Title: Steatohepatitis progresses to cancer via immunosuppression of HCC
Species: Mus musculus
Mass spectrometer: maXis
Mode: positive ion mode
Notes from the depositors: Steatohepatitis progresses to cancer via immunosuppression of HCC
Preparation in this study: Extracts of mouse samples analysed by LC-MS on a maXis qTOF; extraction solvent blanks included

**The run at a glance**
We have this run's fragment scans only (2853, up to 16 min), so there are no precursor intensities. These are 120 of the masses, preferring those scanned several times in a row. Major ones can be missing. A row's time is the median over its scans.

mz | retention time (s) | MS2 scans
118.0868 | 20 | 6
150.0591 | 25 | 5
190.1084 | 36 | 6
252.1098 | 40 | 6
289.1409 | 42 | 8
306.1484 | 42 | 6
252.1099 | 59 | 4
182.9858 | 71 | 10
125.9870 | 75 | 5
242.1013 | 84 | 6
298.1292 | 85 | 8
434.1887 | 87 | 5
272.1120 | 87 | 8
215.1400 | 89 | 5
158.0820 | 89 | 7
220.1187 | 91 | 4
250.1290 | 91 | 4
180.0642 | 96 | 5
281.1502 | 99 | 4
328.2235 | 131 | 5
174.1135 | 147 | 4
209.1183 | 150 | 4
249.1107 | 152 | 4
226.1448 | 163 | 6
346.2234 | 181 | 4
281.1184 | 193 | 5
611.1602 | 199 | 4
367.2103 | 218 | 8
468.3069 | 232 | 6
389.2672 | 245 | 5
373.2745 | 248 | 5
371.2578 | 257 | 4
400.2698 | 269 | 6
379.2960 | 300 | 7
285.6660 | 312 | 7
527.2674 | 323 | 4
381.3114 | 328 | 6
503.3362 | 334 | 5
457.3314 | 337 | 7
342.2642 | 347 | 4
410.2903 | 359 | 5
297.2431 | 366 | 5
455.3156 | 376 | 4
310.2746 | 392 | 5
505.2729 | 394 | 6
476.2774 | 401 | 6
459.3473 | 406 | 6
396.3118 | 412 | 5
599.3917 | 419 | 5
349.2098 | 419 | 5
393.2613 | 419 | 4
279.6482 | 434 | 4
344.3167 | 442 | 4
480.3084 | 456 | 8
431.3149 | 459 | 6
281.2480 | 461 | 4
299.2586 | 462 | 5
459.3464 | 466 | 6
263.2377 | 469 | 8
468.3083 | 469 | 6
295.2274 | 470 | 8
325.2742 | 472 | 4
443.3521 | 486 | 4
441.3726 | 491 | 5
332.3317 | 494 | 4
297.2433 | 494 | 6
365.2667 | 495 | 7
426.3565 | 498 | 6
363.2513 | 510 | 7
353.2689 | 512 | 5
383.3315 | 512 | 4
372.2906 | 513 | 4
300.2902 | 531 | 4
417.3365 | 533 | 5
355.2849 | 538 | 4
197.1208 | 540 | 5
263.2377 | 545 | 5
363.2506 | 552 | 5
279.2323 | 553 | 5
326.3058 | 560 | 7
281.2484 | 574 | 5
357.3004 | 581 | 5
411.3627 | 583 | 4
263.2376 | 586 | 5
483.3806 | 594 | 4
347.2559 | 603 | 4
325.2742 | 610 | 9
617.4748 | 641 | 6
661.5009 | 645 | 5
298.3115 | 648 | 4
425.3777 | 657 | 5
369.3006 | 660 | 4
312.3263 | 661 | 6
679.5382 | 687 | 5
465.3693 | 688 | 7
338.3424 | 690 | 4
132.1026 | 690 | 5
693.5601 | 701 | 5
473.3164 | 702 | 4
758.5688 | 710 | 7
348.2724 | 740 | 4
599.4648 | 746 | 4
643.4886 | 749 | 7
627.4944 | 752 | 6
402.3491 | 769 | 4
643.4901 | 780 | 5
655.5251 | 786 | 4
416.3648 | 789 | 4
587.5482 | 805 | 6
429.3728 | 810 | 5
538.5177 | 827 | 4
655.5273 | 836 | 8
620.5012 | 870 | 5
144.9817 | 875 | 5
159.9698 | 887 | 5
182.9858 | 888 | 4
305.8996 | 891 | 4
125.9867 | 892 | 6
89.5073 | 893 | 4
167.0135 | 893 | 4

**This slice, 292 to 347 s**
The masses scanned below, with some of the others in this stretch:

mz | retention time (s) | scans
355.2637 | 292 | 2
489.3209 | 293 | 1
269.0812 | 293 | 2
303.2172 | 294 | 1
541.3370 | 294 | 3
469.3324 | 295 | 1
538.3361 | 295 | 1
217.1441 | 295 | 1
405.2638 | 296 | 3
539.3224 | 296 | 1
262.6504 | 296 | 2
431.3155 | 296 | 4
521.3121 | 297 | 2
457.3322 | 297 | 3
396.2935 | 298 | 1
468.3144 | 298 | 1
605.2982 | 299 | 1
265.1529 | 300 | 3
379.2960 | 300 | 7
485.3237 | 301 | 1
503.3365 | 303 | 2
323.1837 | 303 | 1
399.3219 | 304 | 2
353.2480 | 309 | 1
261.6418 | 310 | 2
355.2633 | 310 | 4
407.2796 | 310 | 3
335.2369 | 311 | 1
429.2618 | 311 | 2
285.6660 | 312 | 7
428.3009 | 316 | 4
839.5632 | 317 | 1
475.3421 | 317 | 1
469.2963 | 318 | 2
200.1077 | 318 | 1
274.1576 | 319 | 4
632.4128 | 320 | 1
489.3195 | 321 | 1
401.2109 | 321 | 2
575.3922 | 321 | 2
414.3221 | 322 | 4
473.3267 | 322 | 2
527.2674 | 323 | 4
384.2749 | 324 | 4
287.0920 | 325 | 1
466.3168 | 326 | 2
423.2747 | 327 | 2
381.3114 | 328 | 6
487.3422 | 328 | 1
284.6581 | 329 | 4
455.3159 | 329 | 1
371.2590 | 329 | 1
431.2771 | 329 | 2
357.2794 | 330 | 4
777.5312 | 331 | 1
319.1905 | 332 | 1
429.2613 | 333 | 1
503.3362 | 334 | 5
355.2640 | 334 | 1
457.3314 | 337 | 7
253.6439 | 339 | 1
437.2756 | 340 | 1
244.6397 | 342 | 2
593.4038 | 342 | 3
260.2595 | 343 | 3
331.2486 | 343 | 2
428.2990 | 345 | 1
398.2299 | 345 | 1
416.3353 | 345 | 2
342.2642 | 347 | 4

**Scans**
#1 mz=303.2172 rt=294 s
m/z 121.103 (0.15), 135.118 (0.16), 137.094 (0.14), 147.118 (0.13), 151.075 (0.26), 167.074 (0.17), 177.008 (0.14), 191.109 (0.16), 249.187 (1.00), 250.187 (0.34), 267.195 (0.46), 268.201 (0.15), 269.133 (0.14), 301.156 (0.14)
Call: Ion formula probably C16H31O5+. (p = 0.85).
Assigned peaks: 135.118: C10H15+; 147.118: C11H15+; 151.075: C9H11O2+; 249.187: C16H25O2+; 267.195: C16H27O3+

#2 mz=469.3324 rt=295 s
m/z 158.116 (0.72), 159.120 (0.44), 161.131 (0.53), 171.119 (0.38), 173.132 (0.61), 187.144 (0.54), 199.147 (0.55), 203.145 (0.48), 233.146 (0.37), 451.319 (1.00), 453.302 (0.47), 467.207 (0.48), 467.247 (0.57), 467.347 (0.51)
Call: The ion is C30H45O4+.

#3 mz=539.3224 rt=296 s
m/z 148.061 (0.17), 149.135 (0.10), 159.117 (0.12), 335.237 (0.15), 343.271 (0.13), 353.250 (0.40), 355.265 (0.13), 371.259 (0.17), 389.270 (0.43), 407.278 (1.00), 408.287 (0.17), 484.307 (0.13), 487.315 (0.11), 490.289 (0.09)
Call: Low-mass fragments fit 159.117 C12H15+. No confident formula. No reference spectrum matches.

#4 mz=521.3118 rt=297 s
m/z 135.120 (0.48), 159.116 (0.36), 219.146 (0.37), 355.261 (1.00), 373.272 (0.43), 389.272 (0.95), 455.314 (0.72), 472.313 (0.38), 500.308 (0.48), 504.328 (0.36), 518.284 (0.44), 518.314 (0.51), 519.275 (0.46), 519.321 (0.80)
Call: Ion formula probably C29H45O8+. This ion alone may not settle the call. Much of the strong signal is not assigned to this ion.

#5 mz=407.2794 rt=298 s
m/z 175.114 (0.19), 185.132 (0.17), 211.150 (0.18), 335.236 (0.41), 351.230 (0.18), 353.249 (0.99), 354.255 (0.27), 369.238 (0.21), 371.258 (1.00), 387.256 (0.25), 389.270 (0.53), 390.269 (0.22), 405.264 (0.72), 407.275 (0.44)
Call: The ion is C24H39O5+. (p = 1.00).
Assigned peaks: 185.132: C14H17+; 211.150: C16H19+; 335.236: C24H31O+; 353.249: C24H33O2+; 371.258: C24H35O3+; 389.270: C24H37O4+

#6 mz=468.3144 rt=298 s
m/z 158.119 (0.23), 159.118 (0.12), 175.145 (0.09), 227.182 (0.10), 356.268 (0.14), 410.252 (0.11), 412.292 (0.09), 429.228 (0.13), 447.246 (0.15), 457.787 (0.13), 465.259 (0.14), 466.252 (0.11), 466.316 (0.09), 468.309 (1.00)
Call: Low-mass fragments fit 159.118 C12H15+, 158.119 C8H16NO2+. No confident formula. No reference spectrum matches.

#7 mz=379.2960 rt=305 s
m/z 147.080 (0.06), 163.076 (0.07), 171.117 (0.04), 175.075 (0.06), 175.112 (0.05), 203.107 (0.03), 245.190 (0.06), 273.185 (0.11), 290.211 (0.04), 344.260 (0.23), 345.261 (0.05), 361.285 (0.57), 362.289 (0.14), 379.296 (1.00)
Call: Ion formula probably C22H39N2O3+. (p = 0.81).
Assigned peaks: 147.080: C10H11O+; 163.076: C10H11O2+; 171.117: C13H15+; 175.075: C11H11O2+; 175.112: C12H15O+; 203.107: C13H15O2+; 245.190: C17H25O+; 290.211: C18H28NO2+; 344.260: C22H34NO2+; 361.285: C22H37N2O2+; 379.296: C22H39N2O3+ (precursor)

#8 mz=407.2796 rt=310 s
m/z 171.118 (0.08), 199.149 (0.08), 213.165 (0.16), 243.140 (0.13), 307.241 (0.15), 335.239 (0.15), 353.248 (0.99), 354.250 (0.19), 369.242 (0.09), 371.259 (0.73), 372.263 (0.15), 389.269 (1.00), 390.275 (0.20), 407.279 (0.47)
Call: Tentative: 3-alpha-7-beta-12-keto (C24H38O5, [M+H]+), C12CCC(C(C)CCC(=O)O)C1(C)C(=O)CC1C2C(O)CC2CC(O)CCC21C, or a close isomer. (Lipids and lipid-like molecules / Steroids and steroid derivatives).
Assigned peaks: 171.118: C13H15+; 199.149: C15H19+; 213.165: C16H21+; 335.239: C24H31O+; 353.248: C24H33O2+; 371.259: C24H35O3+; 389.269: C24H37O4+; 407.279: C24H39O5+ (precursor)

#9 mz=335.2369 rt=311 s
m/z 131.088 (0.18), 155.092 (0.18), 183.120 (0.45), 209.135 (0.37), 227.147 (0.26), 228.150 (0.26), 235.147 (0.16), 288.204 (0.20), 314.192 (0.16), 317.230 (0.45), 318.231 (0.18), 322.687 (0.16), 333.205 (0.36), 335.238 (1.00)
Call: The ion is C24H31O+. This ion alone may not settle the call. Much of the strong signal is not assigned to this ion.

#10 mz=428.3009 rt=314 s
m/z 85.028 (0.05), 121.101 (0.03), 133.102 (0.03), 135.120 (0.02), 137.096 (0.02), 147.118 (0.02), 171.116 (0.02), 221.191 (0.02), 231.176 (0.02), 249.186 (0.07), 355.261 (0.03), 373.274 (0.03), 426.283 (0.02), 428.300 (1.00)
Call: Lipid: CAR 16:2;O2 (C23H41NO6, [M+H]+).
Assigned peaks: 85.028: C4H5O2+; 121.101: C9H13+; 133.102: C10H13+; 137.096: C9H13O+; 147.118: C11H15+; 171.116: C13H15+; 221.191: C15H25O+; 231.176: C16H23O+; 249.186: C16H25O2+; 428.300: C23H42NO6+ (precursor)

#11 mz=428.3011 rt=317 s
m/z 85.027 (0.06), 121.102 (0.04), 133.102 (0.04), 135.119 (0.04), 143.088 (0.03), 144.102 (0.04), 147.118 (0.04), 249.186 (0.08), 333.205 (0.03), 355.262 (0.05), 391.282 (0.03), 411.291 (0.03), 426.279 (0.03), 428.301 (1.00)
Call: Fragments are those of a acylcarnitine. Mass fits CAR 16:2;O2, C23H41NO6, as [M+H]+. Only the carbons, unsaturation and extra oxygens of the chain are known.
Assigned peaks: 133.102: C10H13+; 144.102: C7H14NO2+; 147.118: C11H15+; 249.186: C16H25O2+; 333.205: C20H29O4+; 428.301: C23H42NO6+ (precursor)

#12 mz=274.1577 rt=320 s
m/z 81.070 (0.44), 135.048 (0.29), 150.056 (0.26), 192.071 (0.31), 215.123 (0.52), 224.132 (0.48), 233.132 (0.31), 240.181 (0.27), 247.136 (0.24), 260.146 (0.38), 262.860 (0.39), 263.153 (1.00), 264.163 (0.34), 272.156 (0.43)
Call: Low-mass fragments fit 81.070 C6H9+. No confident formula. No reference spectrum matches.

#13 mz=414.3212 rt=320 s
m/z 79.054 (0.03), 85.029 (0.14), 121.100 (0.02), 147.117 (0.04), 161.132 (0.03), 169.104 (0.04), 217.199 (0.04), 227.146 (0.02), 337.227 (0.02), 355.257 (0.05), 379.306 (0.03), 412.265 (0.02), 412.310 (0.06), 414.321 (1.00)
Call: Ion formula probably C23H44NO5+.

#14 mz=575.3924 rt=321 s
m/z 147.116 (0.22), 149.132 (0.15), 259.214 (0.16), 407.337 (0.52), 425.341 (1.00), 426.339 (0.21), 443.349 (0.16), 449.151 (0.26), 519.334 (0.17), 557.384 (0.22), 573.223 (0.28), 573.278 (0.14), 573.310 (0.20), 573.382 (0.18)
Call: Ion formula probably C34H55O7+.

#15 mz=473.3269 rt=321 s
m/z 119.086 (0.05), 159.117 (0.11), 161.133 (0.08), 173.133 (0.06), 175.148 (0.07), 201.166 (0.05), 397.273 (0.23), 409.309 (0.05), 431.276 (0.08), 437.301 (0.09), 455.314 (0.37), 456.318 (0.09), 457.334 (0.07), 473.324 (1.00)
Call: The ion is C29H45O5+. (p = 1.00).
Assigned peaks: 119.086: C9H11+; 159.117: C12H15+; 161.133: C12H17+; 173.133: C13H17+; 175.148: C13H19+; 397.273: C26H37O3+; 409.309: C28H41O2+; 473.324: C29H45O5+ (precursor)

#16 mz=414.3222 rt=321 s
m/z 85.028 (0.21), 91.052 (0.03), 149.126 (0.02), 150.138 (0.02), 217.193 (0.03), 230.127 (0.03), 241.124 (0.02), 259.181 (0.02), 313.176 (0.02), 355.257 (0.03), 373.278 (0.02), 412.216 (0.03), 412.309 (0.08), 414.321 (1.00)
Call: Ion formula probably C23H44NO5+.

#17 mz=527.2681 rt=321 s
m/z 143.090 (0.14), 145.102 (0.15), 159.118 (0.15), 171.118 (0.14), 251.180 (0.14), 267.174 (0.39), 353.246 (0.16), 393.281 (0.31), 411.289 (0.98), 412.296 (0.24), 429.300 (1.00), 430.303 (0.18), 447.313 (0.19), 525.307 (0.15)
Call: Ion formula probably C27H43O8S+. (p = 0.84).
Assigned peaks: 145.102: C11H13+; 159.118: C12H15+; 171.118: C13H15+; 251.180: C19H23+; 267.174: C19H23O+; 353.246: C24H33O2+; 429.300: C27H41O4+; 447.313: C27H43O5+

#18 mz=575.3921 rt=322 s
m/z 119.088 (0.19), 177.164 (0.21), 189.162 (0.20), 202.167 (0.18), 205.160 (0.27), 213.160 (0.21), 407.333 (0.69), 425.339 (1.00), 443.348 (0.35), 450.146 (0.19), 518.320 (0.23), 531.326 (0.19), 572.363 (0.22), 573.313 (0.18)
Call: Precursor loses C5H8O4 to 443.348. No confident formula. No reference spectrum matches.

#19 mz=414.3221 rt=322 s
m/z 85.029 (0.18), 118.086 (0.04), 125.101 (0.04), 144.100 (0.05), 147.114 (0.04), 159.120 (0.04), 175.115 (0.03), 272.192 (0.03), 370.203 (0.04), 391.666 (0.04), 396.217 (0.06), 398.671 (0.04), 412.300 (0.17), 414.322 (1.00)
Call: Ion formula probably C23H44NO5+.

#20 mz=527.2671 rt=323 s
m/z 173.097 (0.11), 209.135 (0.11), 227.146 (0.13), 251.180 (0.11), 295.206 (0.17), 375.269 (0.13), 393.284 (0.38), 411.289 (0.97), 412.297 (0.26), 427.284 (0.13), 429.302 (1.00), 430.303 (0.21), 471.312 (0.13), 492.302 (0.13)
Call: Ion formula probably C27H43O8S+.

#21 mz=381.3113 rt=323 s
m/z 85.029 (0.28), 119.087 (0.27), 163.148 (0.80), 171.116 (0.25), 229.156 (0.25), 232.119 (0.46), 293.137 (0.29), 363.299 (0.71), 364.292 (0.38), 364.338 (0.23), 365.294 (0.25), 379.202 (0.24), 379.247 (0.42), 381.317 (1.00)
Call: Low-mass fragments fit 163.148 C12H19+, 85.029 C4H5O2+. No confident formula. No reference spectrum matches.

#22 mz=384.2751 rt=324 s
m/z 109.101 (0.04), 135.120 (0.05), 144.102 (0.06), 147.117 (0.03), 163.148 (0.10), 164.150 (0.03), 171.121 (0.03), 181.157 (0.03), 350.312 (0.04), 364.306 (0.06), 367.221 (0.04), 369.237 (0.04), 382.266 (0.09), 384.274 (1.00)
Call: Ion formula probably C21H38NO5+.

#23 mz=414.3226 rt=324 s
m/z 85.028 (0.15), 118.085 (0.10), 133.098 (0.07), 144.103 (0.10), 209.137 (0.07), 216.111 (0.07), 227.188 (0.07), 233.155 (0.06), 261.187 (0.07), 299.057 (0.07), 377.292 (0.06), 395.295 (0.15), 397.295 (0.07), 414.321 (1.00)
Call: acylcarnitine; CAR 16:1;O; C23H43NO5; [M+H]+.
Assigned peaks: 377.292: C23H39NO3+•; 397.295: C23H41O5+; 414.321: C23H44NO5+ (precursor)

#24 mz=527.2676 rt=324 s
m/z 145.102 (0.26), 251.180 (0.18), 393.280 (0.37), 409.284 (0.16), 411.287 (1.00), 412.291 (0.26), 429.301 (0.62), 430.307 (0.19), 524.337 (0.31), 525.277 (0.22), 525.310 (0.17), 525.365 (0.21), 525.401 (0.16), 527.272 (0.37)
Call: Ion formula probably C27H43O8S+.

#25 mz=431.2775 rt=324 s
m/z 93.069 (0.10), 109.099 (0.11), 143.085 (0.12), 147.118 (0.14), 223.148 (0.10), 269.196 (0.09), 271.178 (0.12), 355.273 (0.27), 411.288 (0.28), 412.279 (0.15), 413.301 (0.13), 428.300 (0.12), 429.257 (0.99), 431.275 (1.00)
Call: Ion formula probably C24H40NaO5+. A better scan would help confirm this.

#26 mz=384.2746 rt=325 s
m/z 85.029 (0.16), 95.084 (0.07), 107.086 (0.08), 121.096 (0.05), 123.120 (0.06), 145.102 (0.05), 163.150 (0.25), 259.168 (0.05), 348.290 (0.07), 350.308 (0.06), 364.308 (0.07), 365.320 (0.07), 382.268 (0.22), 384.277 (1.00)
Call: Ion formula probably C21H38NO5+.

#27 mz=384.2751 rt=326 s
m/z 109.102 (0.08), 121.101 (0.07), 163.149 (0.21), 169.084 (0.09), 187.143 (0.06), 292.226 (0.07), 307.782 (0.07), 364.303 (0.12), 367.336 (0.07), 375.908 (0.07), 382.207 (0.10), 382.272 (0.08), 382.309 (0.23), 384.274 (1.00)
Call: Ion formula probably C21H38NO5+.

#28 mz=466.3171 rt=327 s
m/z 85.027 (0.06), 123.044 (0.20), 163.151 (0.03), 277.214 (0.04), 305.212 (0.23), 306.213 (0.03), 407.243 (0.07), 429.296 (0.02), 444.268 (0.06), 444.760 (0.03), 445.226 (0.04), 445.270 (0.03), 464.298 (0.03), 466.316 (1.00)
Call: Ion formula probably C26H44NO6+. (p = 0.90).
Assigned peaks: 123.044: C7H7O2+; 305.212: C19H29O3+; 407.243: C23H35O6+; 466.316: C26H44NO6+ (precursor)

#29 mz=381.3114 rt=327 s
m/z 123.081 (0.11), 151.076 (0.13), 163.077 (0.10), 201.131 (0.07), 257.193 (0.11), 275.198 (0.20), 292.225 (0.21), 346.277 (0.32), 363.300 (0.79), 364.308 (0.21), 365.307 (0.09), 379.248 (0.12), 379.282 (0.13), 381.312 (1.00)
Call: Ion formula probably C22H41N2O3+. A better scan would help confirm this.

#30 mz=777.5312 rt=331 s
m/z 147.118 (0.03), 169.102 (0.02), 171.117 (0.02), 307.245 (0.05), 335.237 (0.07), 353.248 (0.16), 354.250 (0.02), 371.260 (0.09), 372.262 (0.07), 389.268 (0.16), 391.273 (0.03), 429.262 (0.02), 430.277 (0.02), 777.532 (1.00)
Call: Ion formula probably C48H73O8+. (p = 0.85).
Assigned peaks: 147.118: C11H15+; 169.102: C13H13+; 171.117: C13H15+; 335.237: C24H31O+; 353.248: C24H33O2+; 371.260: C24H35O3+; 389.268: C24H37O4+; 429.262: C26H37O5+; 777.532: C48H73O8+ (precursor)

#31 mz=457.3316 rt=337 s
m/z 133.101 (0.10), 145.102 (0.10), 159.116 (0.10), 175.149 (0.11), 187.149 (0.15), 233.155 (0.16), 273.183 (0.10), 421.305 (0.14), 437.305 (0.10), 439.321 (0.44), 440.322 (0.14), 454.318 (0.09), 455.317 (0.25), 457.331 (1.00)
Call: The ion is C29H45O4+. (p = 1.00).
Assigned peaks: 133.101: C10H13+; 145.102: C11H13+; 175.149: C13H19+; 187.149: C14H19+; 233.155: C15H21O2+; 439.321: C29H43O3+; 457.331: C29H45O4+ (precursor)

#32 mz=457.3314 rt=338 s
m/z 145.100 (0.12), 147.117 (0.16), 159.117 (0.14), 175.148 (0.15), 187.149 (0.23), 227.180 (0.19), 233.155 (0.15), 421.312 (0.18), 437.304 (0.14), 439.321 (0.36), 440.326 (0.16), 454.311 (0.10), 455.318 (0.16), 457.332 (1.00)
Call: The ion is C29H45O4+. (p = 1.00).
Assigned peaks: 147.117: C11H15+; 159.117: C12H15+; 175.148: C13H19+; 187.149: C14H19+; 227.180: C17H23+; 233.155: C15H21O2+; 421.312: C29H41O2+; 439.321: C29H43O3+; 457.332: C29H45O4+ (precursor)

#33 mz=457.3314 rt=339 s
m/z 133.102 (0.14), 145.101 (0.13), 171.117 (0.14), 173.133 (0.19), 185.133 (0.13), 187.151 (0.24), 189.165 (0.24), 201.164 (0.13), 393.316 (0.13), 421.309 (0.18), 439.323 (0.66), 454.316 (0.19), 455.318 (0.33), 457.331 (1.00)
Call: The ion is C29H45O4+. (p = 1.00).
Assigned peaks: 145.101: C11H13+; 171.117: C13H15+; 173.133: C13H17+; 185.133: C14H17+; 201.164: C15H21+; 393.316: C28H41O+; 421.309: C29H41O2+; 439.323: C29H43O3+; 457.331: C29H45O4+ (precursor)

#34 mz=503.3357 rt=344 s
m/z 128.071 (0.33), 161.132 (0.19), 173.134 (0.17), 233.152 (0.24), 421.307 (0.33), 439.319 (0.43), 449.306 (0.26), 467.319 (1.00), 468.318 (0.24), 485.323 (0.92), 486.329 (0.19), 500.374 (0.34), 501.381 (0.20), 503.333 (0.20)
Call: The ion is C30H47O6+. A better scan would help confirm this.

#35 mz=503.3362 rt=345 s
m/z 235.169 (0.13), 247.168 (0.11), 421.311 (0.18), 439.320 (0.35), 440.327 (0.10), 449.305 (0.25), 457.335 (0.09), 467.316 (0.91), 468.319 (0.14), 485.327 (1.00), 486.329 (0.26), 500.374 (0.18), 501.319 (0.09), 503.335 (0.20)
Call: Ion C30H47O6+, likely [M+H]+ of C30H46O6; structure open. (p = 0.88). Class: Prenol lipids.
Assigned peaks: 235.169: C15H23O2+; 247.168: C16H23O2+; 421.311: C29H41O2+; 439.320: C29H43O3+; 440.327: C29H44O3+•; 449.305: C30H41O3+; 457.335: C29H45O4+; 467.316: C30H43O4+; 485.327: C30H45O5+; 503.335: C30H47O6+ (precursor)

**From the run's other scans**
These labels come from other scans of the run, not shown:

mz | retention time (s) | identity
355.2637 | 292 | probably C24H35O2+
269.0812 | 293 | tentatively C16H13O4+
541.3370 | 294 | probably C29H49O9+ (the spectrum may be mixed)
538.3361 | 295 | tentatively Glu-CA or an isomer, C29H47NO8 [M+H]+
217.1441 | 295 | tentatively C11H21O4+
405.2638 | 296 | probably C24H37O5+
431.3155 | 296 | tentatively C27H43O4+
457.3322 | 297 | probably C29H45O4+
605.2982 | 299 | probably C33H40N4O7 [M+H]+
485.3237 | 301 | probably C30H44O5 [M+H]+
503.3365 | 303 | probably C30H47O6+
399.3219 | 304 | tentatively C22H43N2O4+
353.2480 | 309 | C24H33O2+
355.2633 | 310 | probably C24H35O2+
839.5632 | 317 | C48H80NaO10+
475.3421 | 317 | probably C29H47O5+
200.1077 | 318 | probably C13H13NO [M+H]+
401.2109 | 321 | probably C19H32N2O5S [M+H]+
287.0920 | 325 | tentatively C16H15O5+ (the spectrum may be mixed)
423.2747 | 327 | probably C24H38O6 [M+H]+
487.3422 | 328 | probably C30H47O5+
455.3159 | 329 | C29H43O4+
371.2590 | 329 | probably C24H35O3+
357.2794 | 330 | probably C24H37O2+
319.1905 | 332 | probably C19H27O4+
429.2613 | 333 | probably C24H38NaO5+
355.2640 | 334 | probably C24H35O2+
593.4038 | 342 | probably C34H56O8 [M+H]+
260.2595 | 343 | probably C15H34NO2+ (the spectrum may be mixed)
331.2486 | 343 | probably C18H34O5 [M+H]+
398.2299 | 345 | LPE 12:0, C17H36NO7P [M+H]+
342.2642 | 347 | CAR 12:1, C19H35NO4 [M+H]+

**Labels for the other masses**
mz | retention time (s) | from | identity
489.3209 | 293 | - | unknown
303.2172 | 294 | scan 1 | tentatively C16H31O5+
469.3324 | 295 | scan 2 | probably C30H45O4+
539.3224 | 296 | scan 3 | unknown
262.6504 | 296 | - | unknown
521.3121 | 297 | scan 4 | tentatively C29H45O8+ (the spectrum may be mixed)
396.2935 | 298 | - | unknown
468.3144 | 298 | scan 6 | unknown
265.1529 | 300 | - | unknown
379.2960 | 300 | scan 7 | tentatively C22H39N2O3+
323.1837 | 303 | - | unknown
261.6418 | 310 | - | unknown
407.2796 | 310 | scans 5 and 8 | tentatively 3-alpha-7-beta-12-keto or an isomer, C24H38O5 [M+H]+
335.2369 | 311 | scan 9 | probably C24H31O+ (the spectrum may be mixed)
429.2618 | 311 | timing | probably [M+Na]+ of the molecule that gives 407.2796 (tentatively 3-alpha-7-beta-12-keto or an isomer)
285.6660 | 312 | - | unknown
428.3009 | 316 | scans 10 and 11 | CAR 16:2;O2, C23H41NO6 [M+H]+
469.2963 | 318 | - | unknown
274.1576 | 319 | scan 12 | unknown
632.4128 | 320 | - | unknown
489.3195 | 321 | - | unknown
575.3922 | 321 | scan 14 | tentatively C34H55O7+
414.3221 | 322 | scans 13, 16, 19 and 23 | CAR 16:1;O, C23H43NO5 [M+H]+
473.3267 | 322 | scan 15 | C29H45O5+
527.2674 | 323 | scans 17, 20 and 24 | tentatively C27H43O8S+
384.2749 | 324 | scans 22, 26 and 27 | tentatively C21H38NO5+
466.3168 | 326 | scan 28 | tentatively C26H44NO6+
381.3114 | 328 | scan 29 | tentatively C22H41N2O3+
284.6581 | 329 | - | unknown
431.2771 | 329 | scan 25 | tentatively C24H40NaO5+
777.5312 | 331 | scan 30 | tentatively C48H73O8+
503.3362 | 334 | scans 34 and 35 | probably C30H46O6 [M+H]+
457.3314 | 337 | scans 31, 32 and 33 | C29H45O4+
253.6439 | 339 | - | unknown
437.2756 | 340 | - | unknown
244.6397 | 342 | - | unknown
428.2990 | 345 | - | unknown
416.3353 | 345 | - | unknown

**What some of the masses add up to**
- At 310 s, 2 masses probably come from one molecule, tentatively 3-alpha-7-beta-12-keto or an isomer (C24H38O5): 407.2796 [M+H]+ and 429.2618 [M+Na]+.